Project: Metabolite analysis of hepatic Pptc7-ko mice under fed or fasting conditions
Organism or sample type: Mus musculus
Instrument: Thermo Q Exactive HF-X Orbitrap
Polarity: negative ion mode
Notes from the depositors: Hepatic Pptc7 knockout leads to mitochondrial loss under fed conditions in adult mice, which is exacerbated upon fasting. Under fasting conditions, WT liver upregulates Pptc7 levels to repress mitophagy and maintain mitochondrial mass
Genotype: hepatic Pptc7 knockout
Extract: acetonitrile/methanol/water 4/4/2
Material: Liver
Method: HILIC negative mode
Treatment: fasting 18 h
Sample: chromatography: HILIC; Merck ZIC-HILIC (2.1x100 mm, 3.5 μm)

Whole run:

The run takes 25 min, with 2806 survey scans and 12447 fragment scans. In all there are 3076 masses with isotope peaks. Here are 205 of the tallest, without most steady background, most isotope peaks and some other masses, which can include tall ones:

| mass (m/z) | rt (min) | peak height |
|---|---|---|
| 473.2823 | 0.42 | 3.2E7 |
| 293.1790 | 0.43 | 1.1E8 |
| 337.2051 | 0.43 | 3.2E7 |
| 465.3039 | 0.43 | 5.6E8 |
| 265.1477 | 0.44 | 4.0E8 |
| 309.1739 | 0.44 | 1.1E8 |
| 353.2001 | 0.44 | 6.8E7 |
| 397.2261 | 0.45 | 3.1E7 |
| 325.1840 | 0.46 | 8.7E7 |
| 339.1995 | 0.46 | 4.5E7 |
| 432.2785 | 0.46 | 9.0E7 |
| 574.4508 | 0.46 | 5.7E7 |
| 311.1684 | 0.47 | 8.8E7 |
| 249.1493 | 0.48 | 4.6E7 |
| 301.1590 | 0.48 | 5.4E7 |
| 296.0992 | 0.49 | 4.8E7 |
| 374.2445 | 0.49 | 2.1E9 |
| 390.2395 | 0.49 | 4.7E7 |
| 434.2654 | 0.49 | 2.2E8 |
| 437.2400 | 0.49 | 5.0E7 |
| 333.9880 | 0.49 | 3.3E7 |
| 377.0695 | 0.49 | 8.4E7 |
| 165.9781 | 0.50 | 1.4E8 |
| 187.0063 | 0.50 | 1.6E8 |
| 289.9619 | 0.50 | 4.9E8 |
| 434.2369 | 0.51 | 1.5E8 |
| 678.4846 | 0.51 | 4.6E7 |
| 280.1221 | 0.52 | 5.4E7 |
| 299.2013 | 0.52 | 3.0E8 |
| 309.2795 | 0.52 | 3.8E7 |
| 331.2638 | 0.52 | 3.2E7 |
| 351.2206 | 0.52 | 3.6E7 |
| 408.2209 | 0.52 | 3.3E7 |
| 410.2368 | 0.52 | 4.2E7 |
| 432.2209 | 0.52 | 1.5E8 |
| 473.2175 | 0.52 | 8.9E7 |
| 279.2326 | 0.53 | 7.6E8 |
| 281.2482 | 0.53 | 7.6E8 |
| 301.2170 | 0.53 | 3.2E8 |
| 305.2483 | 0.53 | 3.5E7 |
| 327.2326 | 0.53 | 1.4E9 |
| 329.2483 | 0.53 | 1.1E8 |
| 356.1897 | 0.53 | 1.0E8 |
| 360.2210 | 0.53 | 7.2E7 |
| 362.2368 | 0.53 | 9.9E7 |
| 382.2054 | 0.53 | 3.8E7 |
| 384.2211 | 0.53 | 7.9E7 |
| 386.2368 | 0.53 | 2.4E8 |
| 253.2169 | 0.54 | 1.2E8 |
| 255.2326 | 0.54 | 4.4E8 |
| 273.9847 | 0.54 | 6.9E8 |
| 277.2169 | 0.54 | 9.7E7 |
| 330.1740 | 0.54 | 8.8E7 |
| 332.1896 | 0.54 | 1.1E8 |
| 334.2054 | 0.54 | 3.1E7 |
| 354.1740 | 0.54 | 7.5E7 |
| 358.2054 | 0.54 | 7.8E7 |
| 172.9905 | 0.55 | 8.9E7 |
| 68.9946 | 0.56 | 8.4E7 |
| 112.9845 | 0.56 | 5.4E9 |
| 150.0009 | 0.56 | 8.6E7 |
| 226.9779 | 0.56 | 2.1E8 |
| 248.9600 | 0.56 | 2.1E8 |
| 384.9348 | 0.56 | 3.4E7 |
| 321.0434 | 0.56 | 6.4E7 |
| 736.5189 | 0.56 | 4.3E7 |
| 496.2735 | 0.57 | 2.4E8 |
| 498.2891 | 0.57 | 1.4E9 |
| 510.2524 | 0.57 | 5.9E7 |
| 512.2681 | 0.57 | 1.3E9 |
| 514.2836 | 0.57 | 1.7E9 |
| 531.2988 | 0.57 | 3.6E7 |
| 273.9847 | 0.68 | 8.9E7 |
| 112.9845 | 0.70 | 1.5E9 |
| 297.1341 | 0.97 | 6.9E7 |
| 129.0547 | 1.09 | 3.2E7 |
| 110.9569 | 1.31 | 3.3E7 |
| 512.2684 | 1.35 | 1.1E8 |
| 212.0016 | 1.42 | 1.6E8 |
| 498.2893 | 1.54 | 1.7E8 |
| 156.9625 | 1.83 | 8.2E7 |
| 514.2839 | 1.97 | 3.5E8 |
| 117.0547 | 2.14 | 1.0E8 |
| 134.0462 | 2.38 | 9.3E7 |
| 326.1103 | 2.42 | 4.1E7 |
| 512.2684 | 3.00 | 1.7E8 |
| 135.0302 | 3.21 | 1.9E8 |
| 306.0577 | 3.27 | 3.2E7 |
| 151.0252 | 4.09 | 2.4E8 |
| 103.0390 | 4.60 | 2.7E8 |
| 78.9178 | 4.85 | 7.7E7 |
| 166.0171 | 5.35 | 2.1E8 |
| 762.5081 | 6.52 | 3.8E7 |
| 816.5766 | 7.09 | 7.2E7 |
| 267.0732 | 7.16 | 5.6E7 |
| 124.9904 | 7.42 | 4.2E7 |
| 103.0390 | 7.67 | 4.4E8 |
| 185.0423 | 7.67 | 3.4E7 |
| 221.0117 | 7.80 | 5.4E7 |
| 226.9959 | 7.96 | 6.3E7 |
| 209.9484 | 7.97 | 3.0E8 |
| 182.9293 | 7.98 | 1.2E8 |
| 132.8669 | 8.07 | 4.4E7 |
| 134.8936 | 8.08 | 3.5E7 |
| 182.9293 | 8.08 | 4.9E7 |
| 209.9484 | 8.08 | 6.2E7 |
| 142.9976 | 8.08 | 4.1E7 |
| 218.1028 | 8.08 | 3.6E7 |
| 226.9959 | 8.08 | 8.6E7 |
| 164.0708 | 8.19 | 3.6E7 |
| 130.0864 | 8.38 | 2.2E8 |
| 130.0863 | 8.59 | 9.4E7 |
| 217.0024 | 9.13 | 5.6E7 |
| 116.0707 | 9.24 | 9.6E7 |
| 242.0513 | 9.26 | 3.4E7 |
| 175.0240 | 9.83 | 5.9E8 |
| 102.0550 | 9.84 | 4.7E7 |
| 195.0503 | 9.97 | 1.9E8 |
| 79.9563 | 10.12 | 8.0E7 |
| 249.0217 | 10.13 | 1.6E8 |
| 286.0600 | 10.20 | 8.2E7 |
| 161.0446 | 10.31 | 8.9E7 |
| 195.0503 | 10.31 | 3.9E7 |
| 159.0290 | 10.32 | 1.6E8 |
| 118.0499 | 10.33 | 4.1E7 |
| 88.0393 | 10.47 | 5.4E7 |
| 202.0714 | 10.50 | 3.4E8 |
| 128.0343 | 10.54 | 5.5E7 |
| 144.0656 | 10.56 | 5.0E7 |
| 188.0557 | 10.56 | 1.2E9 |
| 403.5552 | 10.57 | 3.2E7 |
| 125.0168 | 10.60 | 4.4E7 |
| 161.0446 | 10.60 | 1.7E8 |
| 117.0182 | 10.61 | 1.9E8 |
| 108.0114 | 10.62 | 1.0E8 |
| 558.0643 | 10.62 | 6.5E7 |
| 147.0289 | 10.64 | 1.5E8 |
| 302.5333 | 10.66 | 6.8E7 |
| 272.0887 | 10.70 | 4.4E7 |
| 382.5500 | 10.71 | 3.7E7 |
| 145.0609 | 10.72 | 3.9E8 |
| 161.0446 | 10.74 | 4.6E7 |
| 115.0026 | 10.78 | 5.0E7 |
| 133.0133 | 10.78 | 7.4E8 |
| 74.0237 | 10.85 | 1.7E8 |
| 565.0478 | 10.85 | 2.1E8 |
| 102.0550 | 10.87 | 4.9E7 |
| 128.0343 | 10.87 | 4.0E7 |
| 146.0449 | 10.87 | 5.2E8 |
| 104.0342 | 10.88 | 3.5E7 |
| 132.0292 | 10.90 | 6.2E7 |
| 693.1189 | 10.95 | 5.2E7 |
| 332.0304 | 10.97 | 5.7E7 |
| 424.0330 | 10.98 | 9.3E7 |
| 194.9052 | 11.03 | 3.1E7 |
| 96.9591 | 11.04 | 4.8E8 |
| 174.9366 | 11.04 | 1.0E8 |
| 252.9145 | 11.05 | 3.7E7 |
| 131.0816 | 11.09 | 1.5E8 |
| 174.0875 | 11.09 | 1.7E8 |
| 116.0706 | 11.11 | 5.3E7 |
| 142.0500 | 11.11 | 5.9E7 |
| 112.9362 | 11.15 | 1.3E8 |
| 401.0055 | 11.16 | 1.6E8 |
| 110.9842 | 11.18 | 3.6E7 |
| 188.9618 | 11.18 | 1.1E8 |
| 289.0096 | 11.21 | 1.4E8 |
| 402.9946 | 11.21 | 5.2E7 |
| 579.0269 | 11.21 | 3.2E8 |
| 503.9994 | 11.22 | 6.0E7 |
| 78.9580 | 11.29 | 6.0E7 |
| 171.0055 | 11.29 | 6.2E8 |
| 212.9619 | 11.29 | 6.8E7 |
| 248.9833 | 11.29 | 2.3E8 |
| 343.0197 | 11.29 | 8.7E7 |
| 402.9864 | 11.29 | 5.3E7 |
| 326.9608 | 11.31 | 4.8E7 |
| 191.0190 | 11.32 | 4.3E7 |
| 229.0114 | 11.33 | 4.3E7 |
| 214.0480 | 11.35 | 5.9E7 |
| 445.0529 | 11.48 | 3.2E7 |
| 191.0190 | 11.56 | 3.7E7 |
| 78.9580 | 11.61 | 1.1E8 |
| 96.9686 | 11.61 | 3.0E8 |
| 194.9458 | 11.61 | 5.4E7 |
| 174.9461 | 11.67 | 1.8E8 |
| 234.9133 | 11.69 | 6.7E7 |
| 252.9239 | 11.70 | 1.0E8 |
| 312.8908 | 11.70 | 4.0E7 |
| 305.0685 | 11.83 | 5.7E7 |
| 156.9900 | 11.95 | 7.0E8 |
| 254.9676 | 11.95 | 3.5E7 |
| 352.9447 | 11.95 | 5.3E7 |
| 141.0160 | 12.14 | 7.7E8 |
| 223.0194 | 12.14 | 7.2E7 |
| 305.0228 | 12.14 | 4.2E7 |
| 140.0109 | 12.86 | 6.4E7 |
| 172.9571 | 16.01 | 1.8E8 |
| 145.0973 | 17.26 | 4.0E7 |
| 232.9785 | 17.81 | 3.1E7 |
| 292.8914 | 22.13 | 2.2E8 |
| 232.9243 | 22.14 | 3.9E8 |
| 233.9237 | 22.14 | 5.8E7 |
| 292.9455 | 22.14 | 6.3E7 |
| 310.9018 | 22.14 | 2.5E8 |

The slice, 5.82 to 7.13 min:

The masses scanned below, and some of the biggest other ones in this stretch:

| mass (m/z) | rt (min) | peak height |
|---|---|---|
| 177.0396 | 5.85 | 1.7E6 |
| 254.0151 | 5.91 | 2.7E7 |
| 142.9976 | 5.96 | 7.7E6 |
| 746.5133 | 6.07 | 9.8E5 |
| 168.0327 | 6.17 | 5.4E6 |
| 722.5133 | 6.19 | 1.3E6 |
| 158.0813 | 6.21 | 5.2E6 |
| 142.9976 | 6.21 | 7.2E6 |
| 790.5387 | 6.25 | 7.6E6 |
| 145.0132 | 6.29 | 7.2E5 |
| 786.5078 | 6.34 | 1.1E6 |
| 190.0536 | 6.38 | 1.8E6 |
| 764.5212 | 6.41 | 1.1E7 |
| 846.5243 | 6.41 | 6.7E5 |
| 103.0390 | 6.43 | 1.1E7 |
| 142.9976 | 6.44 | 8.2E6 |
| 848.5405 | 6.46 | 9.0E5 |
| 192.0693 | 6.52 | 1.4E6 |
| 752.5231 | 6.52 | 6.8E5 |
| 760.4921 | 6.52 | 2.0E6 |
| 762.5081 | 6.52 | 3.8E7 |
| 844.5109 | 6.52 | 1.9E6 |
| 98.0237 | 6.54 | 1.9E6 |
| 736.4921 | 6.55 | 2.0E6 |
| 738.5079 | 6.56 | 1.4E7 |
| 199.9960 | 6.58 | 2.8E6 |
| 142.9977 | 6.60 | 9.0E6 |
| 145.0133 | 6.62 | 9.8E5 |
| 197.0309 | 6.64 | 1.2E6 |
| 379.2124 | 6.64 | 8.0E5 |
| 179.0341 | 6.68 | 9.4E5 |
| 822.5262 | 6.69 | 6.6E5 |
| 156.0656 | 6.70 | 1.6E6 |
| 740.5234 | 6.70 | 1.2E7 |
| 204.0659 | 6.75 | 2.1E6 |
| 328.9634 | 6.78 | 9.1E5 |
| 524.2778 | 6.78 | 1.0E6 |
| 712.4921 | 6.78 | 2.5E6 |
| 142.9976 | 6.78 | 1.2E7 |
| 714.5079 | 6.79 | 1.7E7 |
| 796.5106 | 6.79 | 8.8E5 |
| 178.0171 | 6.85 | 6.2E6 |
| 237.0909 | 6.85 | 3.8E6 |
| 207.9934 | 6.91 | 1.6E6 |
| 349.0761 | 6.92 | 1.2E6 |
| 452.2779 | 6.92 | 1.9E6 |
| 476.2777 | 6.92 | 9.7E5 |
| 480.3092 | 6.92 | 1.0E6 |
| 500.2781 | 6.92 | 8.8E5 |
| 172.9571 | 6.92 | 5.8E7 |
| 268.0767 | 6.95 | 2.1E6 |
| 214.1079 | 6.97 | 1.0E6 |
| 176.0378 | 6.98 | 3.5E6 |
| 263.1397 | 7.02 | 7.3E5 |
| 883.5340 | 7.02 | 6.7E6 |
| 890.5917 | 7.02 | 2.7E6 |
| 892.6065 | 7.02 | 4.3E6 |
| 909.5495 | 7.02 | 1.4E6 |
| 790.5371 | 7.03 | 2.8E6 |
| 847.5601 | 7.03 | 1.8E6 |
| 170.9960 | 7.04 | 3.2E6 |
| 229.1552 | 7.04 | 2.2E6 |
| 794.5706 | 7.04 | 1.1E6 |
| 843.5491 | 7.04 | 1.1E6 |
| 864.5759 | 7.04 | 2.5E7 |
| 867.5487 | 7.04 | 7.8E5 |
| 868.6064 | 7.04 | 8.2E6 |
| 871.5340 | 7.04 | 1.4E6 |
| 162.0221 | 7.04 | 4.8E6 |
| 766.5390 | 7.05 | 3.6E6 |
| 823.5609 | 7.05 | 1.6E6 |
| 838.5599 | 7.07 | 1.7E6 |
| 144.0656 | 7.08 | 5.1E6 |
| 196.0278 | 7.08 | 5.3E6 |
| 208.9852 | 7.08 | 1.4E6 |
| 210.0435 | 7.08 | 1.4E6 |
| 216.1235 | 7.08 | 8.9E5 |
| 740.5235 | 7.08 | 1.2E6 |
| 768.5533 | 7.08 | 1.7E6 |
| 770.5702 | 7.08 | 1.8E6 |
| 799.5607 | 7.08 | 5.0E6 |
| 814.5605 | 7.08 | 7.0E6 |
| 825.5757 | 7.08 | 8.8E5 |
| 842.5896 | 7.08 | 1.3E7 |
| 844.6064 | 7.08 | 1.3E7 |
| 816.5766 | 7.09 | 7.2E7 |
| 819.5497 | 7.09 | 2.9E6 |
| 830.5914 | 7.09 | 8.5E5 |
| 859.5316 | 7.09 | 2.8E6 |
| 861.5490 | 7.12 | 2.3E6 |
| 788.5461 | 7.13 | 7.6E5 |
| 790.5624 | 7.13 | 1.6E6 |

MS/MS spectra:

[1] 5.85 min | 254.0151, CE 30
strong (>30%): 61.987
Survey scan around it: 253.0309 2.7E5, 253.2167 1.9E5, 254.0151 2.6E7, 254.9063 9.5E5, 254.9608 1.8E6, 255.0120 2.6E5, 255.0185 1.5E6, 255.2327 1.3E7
Best ion formula, uncertain: C6H8NO10-. Estimated probability 0.51.

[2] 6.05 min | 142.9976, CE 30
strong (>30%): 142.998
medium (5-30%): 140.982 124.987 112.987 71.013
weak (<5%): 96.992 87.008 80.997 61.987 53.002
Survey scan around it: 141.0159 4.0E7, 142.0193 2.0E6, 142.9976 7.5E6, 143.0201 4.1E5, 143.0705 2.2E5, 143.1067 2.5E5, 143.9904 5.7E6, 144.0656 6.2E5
The ion is C5H3O5-. Estimated probability 1.00.
Peaks:
53.002: C3HO- loss of C2H2O4
71.013: C3H3O2- loss of C2O3
80.997: C4HO2- loss of CH2O3
87.008: C3H3O3- loss of C2O2
96.992: C4HO3- loss of CH2O2
112.987: C4HO4- loss of CH2O
142.998: C5H3O5- precursor

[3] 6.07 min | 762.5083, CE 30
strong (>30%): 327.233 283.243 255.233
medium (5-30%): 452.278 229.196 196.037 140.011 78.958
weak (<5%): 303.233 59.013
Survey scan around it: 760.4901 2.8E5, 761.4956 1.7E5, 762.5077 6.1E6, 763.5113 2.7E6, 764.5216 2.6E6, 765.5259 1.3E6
[M-H]- of PE 16:0_22:6, C43H74NO8P (rule-based lipid annotation). Chain lengths come from the fragments; sn-positions and double-bond positions are open.
Peaks:
59.013: C2H3O2-
78.958: O3P-
140.011: C2H7NO4P-
196.037: C5H11NO5P-
229.196: C17H25-
452.278: C28H38NO4-

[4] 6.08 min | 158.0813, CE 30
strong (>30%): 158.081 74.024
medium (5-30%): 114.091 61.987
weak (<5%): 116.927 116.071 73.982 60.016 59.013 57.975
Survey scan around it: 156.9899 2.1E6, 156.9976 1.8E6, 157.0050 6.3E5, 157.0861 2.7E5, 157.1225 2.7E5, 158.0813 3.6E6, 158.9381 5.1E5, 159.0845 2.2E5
Ion C7H12NO3-, likely [M-H]- of C7H13NO3; structure open. Estimated probability 0.99.
Peaks:
59.013: C2H3O2- loss of C5H9NO
74.024: C2H4NO2- loss of C5H8O
114.091: C6H12NO- loss of CO2
116.071: C5H10NO2- loss of C2H2O
158.081: C7H12NO3- precursor
Chance of each structure for C7H13NO3 [M-H]-:
Isovalerylglycine, CC(C)CC(=O)NCC(=O)O 0.08
Gly-C5:0, CCCCC(=O)NCC(=O)O 0.07
2-methylbutyrylglycine, CCC(C)C(=O)NCC(=O)O 0.05
something else 0.80

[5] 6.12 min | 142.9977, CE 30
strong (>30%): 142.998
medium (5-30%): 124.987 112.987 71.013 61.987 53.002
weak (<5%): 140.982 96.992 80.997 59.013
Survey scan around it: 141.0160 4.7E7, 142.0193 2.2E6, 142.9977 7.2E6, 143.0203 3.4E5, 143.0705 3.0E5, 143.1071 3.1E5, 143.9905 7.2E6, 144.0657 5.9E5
The ion is C5H3O5-. Estimated probability 1.00.
Peaks:
53.002: C3HO- loss of C2H2O4
59.013: C2H3O2- loss of C3O3
71.013: C3H3O2- loss of C2O3
80.997: C4HO2- loss of CH2O3
96.992: C4HO3- loss of CH2O2
112.987: C4HO4- loss of CH2O
142.998: C5H3O5- precursor

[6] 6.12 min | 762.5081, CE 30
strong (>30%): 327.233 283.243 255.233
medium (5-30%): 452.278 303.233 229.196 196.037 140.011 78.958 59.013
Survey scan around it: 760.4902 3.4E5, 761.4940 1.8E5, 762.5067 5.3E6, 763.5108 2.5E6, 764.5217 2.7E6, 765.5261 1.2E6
Fragments are those of a phosphatidylethanolamine. Mass fits PE 16:0_22:6, C43H74NO8P, as [M-H]-.
Peaks:
59.013: C2H3O2-
78.958: O3P-
140.011: C2H7NO4P-
196.037: C5H11NO5P-
229.196: C17H25-
452.278: C28H38NO4-

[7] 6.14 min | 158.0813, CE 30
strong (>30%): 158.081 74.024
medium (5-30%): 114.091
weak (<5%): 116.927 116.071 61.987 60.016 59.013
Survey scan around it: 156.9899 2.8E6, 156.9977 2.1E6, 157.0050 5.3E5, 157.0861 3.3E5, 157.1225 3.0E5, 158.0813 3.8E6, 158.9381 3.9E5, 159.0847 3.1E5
Ion C7H12NO3-, likely [M-H]- of C7H13NO3; structure open. Estimated probability 0.99.
Peaks:
74.024: C2H4NO2- loss of C5H8O
114.091: C6H12NO- loss of CO2
158.081: C7H12NO3- precursor
Chance of each structure for C7H13NO3 [M-H]-:
Isovalerylglycine, CC(C)CC(=O)NCC(=O)O 0.08
Gly-C5:0, CCCCC(=O)NCC(=O)O 0.07
2-methylbutyrylglycine, CCC(C)C(=O)NCC(=O)O 0.05
something else 0.80

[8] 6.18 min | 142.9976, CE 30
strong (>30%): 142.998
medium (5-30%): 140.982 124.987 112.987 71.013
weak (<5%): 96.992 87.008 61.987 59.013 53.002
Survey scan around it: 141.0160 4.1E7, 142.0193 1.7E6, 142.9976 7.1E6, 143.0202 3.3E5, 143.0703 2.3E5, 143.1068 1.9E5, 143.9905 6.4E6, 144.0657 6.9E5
The ion is C5H3O5-. Estimated probability 1.00.
Peaks:
53.002: C3HO- loss of C2H2O4
59.013: C2H3O2- loss of C3O3
71.013: C3H3O2- loss of C2O3
87.008: C3H3O3- loss of C2O2
96.992: C4HO3- loss of CH2O2
112.987: C4HO4- loss of CH2O
142.998: C5H3O5- precursor

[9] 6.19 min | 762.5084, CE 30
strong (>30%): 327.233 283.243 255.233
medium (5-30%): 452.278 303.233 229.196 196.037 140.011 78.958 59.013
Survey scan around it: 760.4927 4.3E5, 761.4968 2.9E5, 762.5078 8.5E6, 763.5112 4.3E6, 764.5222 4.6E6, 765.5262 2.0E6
[M-H]- of PE 16:0_22:6, C43H74NO8P (rule-based lipid annotation).
Peaks:
59.013: C2H3O2-
78.958: O3P-
140.011: C2H7NO4P-
196.037: C5H11NO5P-
229.196: C17H25-
452.278: C28H38NO4-

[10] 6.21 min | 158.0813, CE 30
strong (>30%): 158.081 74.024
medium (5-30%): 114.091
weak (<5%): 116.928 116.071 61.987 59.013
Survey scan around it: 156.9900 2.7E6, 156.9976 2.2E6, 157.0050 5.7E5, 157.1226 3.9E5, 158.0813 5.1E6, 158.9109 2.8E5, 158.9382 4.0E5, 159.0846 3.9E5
Ion C7H12NO3-, likely [M-H]- of C7H13NO3; structure open. Estimated probability 0.99.
Peaks:
74.024: C2H4NO2- loss of C5H8O
114.091: C6H12NO- loss of CO2
158.081: C7H12NO3- precursor
Chance of each structure for C7H13NO3 [M-H]-:
Isovalerylglycine, CC(C)CC(=O)NCC(=O)O 0.08
Gly-C5:0, CCCCC(=O)NCC(=O)O 0.07
2-methylbutyrylglycine, CCC(C)C(=O)NCC(=O)O 0.05
something else 0.80

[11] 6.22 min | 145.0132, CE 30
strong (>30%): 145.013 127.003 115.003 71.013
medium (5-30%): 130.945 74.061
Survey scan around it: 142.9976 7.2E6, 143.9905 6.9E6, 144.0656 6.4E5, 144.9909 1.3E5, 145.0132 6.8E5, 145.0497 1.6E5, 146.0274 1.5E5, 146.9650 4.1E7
Best ion formula, uncertain: C5H5O5-. Estimated probability 0.63.
Peaks:
71.013: C3H3O2- loss of C2H2O3
115.003: C4H3O4- loss of CH2O
127.003: C5H3O4- loss of H2O
145.013: C5H5O5- precursor

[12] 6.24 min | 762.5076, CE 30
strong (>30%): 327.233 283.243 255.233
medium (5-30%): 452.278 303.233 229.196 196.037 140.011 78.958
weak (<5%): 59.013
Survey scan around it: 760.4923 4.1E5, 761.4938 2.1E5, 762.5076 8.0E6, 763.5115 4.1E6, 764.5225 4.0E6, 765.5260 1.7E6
Lipid: PE 16:0_22:6 (C43H74NO8P, [M-H]-). Chain lengths come from the fragments; sn-positions and double-bond positions are open.
Peaks:
59.013: C2H3O2-
78.958: O3P-
140.011: C2H7NO4P-
196.037: C5H11NO5P-
229.196: C17H25-
255.233: C16H31O2-
303.233: C20H31O2-

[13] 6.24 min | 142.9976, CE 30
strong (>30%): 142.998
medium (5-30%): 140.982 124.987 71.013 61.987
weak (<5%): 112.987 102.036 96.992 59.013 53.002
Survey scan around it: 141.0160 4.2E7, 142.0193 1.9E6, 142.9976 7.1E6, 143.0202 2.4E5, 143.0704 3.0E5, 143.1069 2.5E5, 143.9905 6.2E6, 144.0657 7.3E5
The ion is C5H3O5-. Estimated probability 1.00.
Peaks:
53.002: C3HO- loss of C2H2O4
59.013: C2H3O2- loss of C3O3
71.013: C3H3O2- loss of C2O3
96.992: C4HO3- loss of CH2O2
112.987: C4HO4- loss of CH2O
142.998: C5H3O5- precursor

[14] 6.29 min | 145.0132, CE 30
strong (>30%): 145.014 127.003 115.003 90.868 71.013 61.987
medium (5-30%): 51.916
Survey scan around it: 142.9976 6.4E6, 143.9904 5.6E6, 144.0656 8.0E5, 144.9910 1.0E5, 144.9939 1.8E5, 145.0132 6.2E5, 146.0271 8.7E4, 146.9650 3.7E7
The ion is C5H5O5-. Estimated probability 0.91.
Peaks:
71.013: C3H3O2- loss of C2H2O3
115.003: C4H3O4- loss of CH2O
127.003: C5H3O4- loss of H2O
145.014: C5H5O5- precursor

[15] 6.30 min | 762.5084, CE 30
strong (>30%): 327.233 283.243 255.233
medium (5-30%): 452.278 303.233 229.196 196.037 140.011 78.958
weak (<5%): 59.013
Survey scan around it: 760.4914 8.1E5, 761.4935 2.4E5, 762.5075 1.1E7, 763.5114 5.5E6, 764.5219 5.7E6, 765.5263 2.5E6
Fragments are those of a phosphatidylethanolamine. Mass fits PE 16:0_22:6, C43H74NO8P, as [M-H]-. Chain lengths come from the fragments; sn-positions and double-bond positions are open.
Peaks:
59.013: C2H3O2-
78.958: O3P-
140.011: C2H7NO4P-
196.037: C5H11NO5P-
229.196: C17H25-
452.278: C28H38NO4-

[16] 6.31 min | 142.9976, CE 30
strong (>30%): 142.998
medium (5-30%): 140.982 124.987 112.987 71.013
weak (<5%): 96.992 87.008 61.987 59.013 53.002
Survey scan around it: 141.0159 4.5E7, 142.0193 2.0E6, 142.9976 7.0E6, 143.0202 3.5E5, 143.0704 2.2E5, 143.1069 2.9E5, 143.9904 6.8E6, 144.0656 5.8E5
The ion is C5H3O5-. Estimated probability 1.00.
Peaks:
53.002: C3HO- loss of C2H2O4
59.013: C2H3O2- loss of C3O3
71.013: C3H3O2- loss of C2O3
87.008: C3H3O3- loss of C2O2
96.992: C4HO3- loss of CH2O2
112.987: C4HO4- loss of CH2O
142.998: C5H3O5- precursor

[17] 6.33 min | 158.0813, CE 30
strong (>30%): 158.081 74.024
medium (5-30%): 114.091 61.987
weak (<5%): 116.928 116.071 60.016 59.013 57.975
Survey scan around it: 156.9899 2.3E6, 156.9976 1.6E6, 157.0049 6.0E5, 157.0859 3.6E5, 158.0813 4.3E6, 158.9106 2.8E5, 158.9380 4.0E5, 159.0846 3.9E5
Ion C7H12NO3-, likely [M-H]- of C7H13NO3; structure open. Estimated probability 0.99.
Peaks:
74.024: C2H4NO2- loss of C5H8O
114.091: C6H12NO- loss of CO2
116.071: C5H10NO2- loss of C2H2O
158.081: C7H12NO3- precursor
Chance of each structure for C7H13NO3 [M-H]-:
Isovalerylglycine, CC(C)CC(=O)NCC(=O)O 0.08
Gly-C5:0, CCCCC(=O)NCC(=O)O 0.07
2-methylbutyrylglycine, CCC(C)C(=O)NCC(=O)O 0.05
something else 0.80

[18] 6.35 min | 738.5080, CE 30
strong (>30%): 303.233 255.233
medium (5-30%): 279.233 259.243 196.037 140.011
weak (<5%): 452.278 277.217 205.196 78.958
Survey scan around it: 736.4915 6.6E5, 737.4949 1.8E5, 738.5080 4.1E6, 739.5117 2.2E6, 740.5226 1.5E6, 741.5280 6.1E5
Level 3: PE 16:0_20:4 | C41H74NO8P | [M-H]-.
Peaks:
140.011: C2H7NO4P-
196.037: C5H11NO5P-

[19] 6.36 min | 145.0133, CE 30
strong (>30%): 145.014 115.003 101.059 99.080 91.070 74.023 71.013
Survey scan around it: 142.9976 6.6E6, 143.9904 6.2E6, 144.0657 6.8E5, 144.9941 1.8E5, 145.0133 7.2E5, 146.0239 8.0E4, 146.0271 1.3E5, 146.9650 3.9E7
The ion is C5H5O5-. Estimated probability 0.91.
Peaks:
71.013: C3H3O2- loss of C2H2O3
115.003: C4H3O4- loss of CH2O
145.014: C5H5O5- precursor

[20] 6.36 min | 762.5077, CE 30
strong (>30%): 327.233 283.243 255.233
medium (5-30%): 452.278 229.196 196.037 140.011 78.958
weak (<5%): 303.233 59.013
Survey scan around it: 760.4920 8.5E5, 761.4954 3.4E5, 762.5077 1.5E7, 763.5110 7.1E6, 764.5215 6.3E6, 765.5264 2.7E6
The fragments point to phosphatidylethanolamine: PE 16:0_22:6, C43H74NO8P, [M-H]-. Chain lengths come from the fragments; sn-positions and double-bond positions are open.
Peaks:
59.013: C2H3O2-
78.958: O3P-
140.011: C2H7NO4P-
196.037: C5H11NO5P-
229.196: C17H25-
452.278: C28H38NO4-

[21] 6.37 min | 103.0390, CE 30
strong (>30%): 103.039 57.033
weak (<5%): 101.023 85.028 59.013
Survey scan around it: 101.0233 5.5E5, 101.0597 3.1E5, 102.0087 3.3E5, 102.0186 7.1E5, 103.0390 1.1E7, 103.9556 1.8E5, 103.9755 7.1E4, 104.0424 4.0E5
The ion is C4H7O3-. Estimated probability 1.00.
Peaks:
57.033: C3H5O- loss of CH2O2
103.039: C4H7O3- precursor

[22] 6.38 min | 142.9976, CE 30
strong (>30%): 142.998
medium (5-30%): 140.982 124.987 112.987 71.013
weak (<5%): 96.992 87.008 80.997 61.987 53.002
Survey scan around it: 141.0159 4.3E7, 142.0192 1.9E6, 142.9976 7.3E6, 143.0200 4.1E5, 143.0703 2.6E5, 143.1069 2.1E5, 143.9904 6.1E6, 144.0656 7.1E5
The ion is C5H3O5-. Estimated probability 1.00.
Peaks:
53.002: C3HO- loss of C2H2O4
71.013: C3H3O2- loss of C2O3
80.997: C4HO2- loss of CH2O3
87.008: C3H3O3- loss of C2O2
96.992: C4HO3- loss of CH2O2
112.987: C4HO4- loss of CH2O
142.998: C5H3O5- precursor

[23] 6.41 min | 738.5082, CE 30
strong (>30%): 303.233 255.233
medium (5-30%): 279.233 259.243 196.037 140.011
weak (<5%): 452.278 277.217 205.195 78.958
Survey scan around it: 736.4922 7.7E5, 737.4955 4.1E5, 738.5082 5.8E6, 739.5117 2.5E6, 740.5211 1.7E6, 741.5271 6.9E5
Level 3: PE 16:0_20:4 | C41H74NO8P | [M-H]-.
Peaks:
140.011: C2H7NO4P-
196.037: C5H11NO5P-
279.233: C18H31O2-

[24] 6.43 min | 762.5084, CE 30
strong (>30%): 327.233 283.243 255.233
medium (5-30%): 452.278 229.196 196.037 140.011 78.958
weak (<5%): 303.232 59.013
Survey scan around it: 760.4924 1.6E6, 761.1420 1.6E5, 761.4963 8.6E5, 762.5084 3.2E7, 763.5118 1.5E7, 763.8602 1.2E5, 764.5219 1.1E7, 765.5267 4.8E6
[M-H]- of PE 16:0_22:6, C43H74NO8P (rule-based lipid annotation). Chain lengths come from the fragments; sn-positions and double-bond positions are open.
Peaks:
59.013: C2H3O2-
78.958: O3P-
140.011: C2H7NO4P-
196.037: C5H11NO5P-
229.196: C17H25-
452.278: C28H38NO4-

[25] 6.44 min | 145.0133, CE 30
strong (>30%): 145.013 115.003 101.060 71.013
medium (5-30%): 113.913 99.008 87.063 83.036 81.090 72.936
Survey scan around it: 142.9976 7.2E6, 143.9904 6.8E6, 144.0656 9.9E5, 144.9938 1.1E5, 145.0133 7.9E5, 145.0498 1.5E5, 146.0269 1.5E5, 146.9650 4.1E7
The ion is C5H5O5-. Estimated probability 0.91.
Peaks:
71.013: C3H3O2- loss of C2H2O3
99.008: C4H3O3- loss of CH2O2
115.003: C4H3O4- loss of CH2O
145.013: C5H5O5- precursor

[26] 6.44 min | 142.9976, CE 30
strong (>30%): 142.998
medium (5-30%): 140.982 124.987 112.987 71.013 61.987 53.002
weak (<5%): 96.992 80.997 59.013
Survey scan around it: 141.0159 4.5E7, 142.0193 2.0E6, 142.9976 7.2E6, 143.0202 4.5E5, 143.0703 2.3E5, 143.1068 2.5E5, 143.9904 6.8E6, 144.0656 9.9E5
The ion is C5H3O5-. Estimated probability 1.00.
Peaks:
53.002: C3HO- loss of C2H2O4
59.013: C2H3O2- loss of C3O3
71.013: C3H3O2- loss of C2O3
80.997: C4HO2- loss of CH2O3
96.992: C4HO3- loss of CH2O2
112.987: C4HO4- loss of CH2O
142.998: C5H3O5- precursor

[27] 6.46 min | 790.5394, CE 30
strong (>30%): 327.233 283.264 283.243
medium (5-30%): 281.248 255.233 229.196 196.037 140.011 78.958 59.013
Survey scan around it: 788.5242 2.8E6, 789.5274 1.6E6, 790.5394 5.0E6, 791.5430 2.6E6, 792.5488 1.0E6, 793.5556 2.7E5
[M-H]- of PE 18:0_22:6, C45H78NO8P (rule-based lipid annotation).
Peaks:
59.013: C2H3O2-
78.958: O3P-
140.011: C2H7NO4P-
196.037: C5H11NO5P-
229.196: C17H25-

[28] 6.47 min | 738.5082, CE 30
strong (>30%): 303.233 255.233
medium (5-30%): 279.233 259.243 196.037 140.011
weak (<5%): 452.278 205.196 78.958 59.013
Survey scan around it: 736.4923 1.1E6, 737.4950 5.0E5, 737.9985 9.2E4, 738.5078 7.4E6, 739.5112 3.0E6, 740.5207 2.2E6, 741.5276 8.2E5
phosphatidylethanolamine; PE 16:0_20:4; C41H74NO8P; [M-H]-.
Peaks:
140.011: C2H7NO4P-
196.037: C5H11NO5P-
259.243: C19H31-
279.233: C18H31O2-

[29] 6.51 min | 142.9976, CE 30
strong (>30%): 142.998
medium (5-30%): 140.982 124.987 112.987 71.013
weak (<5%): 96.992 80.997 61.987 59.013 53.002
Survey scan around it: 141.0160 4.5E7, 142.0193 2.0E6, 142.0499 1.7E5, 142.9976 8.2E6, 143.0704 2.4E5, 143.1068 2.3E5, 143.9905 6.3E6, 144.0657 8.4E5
The ion is C5H3O5-. Estimated probability 1.00.
Peaks:
53.002: C3HO- loss of C2H2O4
59.013: C2H3O2- loss of C3O3
71.013: C3H3O2- loss of C2O3
80.997: C4HO2- loss of CH2O3
96.992: C4HO3- loss of CH2O2
112.987: C4HO4- loss of CH2O
142.998: C5H3O5- precursor

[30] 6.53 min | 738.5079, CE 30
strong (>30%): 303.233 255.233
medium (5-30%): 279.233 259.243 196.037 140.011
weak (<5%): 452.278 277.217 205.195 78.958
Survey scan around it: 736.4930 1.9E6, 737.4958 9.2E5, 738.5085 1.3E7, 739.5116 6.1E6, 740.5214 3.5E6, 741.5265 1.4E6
The fragments point to phosphatidylethanolamine: PE 16:0_20:4, C41H74NO8P, [M-H]-.
Peaks:
140.011: C2H7NO4P-
196.037: C5H11NO5P-
279.233: C18H31O2-

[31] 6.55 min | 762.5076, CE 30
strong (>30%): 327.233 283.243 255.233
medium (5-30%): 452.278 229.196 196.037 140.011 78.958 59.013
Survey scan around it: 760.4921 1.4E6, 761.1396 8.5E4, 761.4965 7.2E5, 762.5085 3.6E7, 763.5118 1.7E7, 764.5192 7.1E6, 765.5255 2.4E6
The fragments point to phosphatidylethanolamine: PE 16:0_22:6, C43H74NO8P, [M-H]-. Chain lengths come from the fragments; sn-positions and double-bond positions are open.
Peaks:
59.013: C2H3O2-
78.958: O3P-
140.011: C2H7NO4P-
196.037: C5H11NO5P-
452.278: C28H38NO4-

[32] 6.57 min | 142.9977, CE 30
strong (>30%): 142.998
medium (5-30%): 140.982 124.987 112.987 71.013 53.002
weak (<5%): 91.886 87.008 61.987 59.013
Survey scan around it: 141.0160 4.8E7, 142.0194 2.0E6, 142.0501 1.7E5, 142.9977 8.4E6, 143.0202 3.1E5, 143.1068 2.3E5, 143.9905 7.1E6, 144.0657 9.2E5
The ion is C5H3O5-. Estimated probability 1.00.
Peaks:
53.002: C3HO- loss of C2H2O4
59.013: C2H3O2- loss of C3O3
71.013: C3H3O2- loss of C2O3
87.008: C3H3O3- loss of C2O2
112.987: C4HO4- loss of CH2O
142.998: C5H3O5- precursor

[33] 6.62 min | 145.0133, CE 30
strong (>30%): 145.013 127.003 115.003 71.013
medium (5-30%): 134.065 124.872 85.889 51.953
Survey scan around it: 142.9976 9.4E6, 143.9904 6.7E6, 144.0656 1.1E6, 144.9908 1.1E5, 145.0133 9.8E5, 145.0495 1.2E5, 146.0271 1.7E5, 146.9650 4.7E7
The ion is C5H5O5-. Estimated probability 0.90.
Peaks:
71.013: C3H3O2- loss of C2H2O3
115.003: C4H3O4- loss of CH2O
127.003: C5H3O4- loss of H2O
145.013: C5H5O5- precursor

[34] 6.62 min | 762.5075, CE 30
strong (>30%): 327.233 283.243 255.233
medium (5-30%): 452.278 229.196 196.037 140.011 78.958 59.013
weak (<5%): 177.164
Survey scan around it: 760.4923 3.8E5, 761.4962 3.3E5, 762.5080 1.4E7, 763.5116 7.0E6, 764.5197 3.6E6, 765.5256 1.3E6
Lipid: PE 16:0_22:6 (C43H74NO8P, [M-H]-).
Peaks:
59.013: C2H3O2-
78.958: O3P-
140.011: C2H7NO4P-
196.037: C5H11NO5P-
229.196: C17H25-
452.278: C28H38NO4-

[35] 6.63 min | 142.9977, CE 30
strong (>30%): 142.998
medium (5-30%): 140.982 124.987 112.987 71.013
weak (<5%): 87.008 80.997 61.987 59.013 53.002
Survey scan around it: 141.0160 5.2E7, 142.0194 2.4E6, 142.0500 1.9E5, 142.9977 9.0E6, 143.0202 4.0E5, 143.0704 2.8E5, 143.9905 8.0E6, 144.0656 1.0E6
The ion is C5H3O5-. Estimated probability 1.00.
Peaks:
53.002: C3HO- loss of C2H2O4
59.013: C2H3O2- loss of C3O3
71.013: C3H3O2- loss of C2O3
80.997: C4HO2- loss of CH2O3
87.008: C3H3O3- loss of C2O2
112.987: C4HO4- loss of CH2O
142.998: C5H3O5- precursor

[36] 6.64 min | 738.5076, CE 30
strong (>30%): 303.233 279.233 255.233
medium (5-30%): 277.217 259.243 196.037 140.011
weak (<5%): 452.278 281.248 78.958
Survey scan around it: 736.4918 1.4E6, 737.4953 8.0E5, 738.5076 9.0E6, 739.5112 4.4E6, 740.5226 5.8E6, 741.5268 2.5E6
PE 36:4, C41H74NO8P, [M-H]-; phosphatidylethanolamine by its class-specific fragments.
Peaks:
78.958: O3P-
140.011: C2H7NO4P-
196.037: C5H11NO5P-
259.243: C19H31-
277.217: C18H29O2-
279.233: C18H31O2-

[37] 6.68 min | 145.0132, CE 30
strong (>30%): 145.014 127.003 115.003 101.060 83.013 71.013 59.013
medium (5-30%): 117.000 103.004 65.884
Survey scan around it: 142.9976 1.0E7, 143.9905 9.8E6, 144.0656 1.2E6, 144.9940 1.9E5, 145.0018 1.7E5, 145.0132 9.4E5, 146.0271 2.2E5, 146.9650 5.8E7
The ion is C5H5O5-. Estimated probability 0.92.
Peaks:
59.013: C2H3O2- loss of C3H2O3
71.013: C3H3O2- loss of C2H2O3
83.013: C4H3O2- loss of CH2O3
115.003: C4H3O4- loss of CH2O
127.003: C5H3O4- loss of H2O
145.014: C5H5O5- precursor

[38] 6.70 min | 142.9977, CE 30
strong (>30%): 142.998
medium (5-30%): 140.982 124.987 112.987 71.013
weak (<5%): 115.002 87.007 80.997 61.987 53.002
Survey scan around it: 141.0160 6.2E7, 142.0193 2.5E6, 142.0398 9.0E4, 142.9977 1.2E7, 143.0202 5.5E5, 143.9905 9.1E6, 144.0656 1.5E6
The ion is C5H3O5-. Estimated probability 1.00.
Peaks:
53.002: C3HO- loss of C2H2O4
71.013: C3H3O2- loss of C2O3
80.997: C4HO2- loss of CH2O3
87.007: C3H3O3- loss of C2O2
112.987: C4HO4- loss of CH2O
115.002: C4H3O4- loss of CO
142.998: C5H3O5- precursor

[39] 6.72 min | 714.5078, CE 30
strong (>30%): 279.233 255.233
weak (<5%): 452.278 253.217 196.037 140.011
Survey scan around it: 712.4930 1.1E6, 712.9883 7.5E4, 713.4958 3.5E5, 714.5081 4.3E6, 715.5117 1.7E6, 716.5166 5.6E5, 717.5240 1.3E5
Level 3: PE 16:0_18:2 | C39H74NO8P | [M-H]-.

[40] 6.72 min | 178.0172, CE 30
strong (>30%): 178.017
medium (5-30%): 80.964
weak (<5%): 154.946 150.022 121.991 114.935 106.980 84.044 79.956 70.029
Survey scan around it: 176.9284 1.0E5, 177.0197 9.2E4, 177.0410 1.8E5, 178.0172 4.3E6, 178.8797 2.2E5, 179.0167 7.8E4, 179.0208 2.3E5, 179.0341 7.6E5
Ion C5H8NO4S-, likely [M-H]- of C5H9NO4S; structure open. Estimated probability 0.97.
Peaks:
70.029: C3H4NO-
80.964: HO3S- loss of C5H7NO
84.044: C4H6NO- loss of CH2O3S
106.980: C2H3O3S- loss of C3H5NO
121.991: C2H4NO3S- loss of C3H4O
150.022: C4H8NO3S- loss of CO
178.017: C5H8NO4S- precursor
Chance of each structure for C5H9NO4S [M-H]-:
O=CC=CNCCS(=O)(=O)O (in silico) 0.16
2-(prop-2-enoylamino)ethanesulfonic acid, C=CC(=O)NCCS(=O)(=O)O 0.06
C=CN(C=O)CCS(=O)(=O)O (in silico) 0.04
something else 0.74

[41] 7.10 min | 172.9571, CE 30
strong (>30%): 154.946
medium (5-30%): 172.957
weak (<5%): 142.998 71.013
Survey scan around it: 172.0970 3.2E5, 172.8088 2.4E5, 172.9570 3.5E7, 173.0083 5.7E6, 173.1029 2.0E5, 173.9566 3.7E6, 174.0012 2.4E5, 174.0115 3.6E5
Likely inorganic or metal-containing ion. Estimated probability 0.80.

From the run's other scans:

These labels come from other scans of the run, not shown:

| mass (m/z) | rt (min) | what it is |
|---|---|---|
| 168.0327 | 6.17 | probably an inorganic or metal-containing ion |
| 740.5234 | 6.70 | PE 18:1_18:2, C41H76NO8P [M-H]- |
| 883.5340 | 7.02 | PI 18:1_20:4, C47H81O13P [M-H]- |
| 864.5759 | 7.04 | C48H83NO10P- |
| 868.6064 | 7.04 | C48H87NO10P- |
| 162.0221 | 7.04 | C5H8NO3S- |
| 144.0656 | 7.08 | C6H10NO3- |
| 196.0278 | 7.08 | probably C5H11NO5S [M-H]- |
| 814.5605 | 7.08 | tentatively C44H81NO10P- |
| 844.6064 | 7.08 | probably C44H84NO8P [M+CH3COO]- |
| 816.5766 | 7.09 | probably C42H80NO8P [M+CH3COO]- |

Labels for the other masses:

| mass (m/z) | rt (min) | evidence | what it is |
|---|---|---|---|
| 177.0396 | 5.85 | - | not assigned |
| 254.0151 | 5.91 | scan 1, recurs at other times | tentatively C6H8NO10- (perhaps background, or a peak's tail) |
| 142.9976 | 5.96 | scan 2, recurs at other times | C5H3O5- (perhaps background, or a peak's tail) |
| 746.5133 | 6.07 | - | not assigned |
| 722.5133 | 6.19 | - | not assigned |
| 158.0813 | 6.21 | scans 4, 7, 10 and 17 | probably C7H13NO3 [M-H]- |
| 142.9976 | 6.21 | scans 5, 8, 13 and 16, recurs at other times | C5H3O5- (perhaps background, or a peak's tail) |
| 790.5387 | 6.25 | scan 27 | PE 18:0_22:6, C45H78NO8P [M-H]- |
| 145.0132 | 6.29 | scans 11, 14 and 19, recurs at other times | tentatively C5H5O5- (perhaps background, or a peak's tail) |
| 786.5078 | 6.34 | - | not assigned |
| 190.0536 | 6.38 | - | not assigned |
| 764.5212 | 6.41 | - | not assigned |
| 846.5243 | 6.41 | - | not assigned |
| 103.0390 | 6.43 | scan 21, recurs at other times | C4H7O3- (perhaps background, or a peak's tail) |
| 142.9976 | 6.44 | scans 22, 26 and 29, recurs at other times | C5H3O5- (perhaps background, or a peak's tail) |
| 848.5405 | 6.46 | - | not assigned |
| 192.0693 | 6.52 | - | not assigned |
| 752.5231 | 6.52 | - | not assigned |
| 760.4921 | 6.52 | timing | probably [M+Na-2H]- of the molecule that gives 738.5079 (PE 16:0_20:4) |
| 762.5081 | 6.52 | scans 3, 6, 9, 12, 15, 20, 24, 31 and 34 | PE 16:0_22:6, C43H74NO8P [M-H]- |
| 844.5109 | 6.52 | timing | probably [M-H+CH3COONa]- of the molecule that gives 762.5081 (PE 16:0_22:6) |
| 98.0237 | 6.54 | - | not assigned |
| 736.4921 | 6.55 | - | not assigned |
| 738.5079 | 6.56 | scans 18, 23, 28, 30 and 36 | PE 16:0_20:4, C41H74NO8P [M-H]- |
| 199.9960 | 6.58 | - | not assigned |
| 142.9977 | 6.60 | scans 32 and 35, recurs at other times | C5H3O5- (perhaps background, or a peak's tail) |
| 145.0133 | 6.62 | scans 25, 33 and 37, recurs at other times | C5H5O5- (perhaps background, or a peak's tail) |
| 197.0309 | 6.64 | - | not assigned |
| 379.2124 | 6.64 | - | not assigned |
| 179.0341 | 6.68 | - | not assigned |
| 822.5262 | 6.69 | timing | probably [M-H+CH3COONa]- of the molecule that gives 740.5234 (PE 18:1_18:2) |
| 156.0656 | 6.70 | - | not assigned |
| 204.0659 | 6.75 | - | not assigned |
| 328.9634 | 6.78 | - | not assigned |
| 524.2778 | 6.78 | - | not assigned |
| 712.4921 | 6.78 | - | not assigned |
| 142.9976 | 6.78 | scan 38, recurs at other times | C5H3O5- (perhaps background, or a peak's tail) |
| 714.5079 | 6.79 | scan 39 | PE 16:0_18:2, C39H74NO8P [M-H]- |
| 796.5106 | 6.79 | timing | probably [M-H+CH3COONa]- of the molecule that gives 714.5079 (PE 16:0_18:2) |
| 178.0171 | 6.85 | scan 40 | probably C5H9NO4S [M-H]- |
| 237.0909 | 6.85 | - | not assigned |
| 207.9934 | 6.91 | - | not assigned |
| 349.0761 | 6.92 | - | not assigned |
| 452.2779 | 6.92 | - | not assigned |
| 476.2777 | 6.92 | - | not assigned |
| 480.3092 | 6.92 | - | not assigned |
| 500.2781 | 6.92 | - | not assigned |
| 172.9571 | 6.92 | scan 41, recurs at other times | probably an inorganic or metal-containing ion (perhaps background, or a peak's tail) |
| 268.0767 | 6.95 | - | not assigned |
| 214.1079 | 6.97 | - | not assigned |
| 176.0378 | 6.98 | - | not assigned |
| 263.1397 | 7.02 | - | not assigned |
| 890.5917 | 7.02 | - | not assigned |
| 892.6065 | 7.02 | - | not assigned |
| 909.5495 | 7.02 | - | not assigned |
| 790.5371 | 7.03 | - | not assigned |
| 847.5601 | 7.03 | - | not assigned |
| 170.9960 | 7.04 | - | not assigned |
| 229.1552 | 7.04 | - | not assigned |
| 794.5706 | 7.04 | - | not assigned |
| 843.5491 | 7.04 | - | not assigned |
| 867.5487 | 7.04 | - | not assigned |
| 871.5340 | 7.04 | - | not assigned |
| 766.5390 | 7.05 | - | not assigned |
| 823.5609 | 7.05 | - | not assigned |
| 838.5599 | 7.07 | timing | probably [M-H+CH3COONa]- of the molecule that gives 816.5766 (C42H80NO8P) |
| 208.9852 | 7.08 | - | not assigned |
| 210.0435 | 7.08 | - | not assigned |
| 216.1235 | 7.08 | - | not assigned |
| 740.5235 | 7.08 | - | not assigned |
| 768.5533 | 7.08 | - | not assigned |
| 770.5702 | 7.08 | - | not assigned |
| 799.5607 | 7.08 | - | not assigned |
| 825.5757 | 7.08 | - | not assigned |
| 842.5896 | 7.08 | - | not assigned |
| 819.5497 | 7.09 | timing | probably [M+NO3]- of the molecule that gives 816.5766 (C42H80NO8P) |
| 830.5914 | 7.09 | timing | probably [M+HCOO]- of the molecule that gives 844.6064 (C44H84NO8P) |
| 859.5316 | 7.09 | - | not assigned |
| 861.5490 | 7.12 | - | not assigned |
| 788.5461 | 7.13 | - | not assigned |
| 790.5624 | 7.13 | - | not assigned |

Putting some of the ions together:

- At 6.52 min, 2 masses probably come from one molecule, PE 16:0_22:6 (C43H74NO8P): 762.5081 [M-H]- and 844.5109 [M-H+CH3COONa]-.
- At 6.56 min, 2 masses probably come from one molecule, PE 16:0_20:4 (C41H74NO8P): 738.5079 [M-H]- and 760.4921 [M+Na-2H]-.
- At 6.70 min, 2 masses probably come from one molecule, PE 18:1_18:2 (C41H76NO8P): 740.5234 [M-H]- and 822.5262 [M-H+CH3COONa]-.
- At 6.79 min, 2 masses probably come from one molecule, PE 16:0_18:2 (C39H74NO8P): 714.5079 [M-H]- and 796.5106 [M-H+CH3COONa]-.
- At 7.08 min, 2 masses probably come from one molecule, C44H84NO8P: 844.6064 [M+CH3COO]- and 830.5914 [M+HCOO]-.
- At 7.09 min, 3 masses probably come from one molecule, C42H80NO8P: 816.5766 [M+CH3COO]-, 819.5497 [M+NO3]- and 838.5599 [M-H+CH3COONa]-.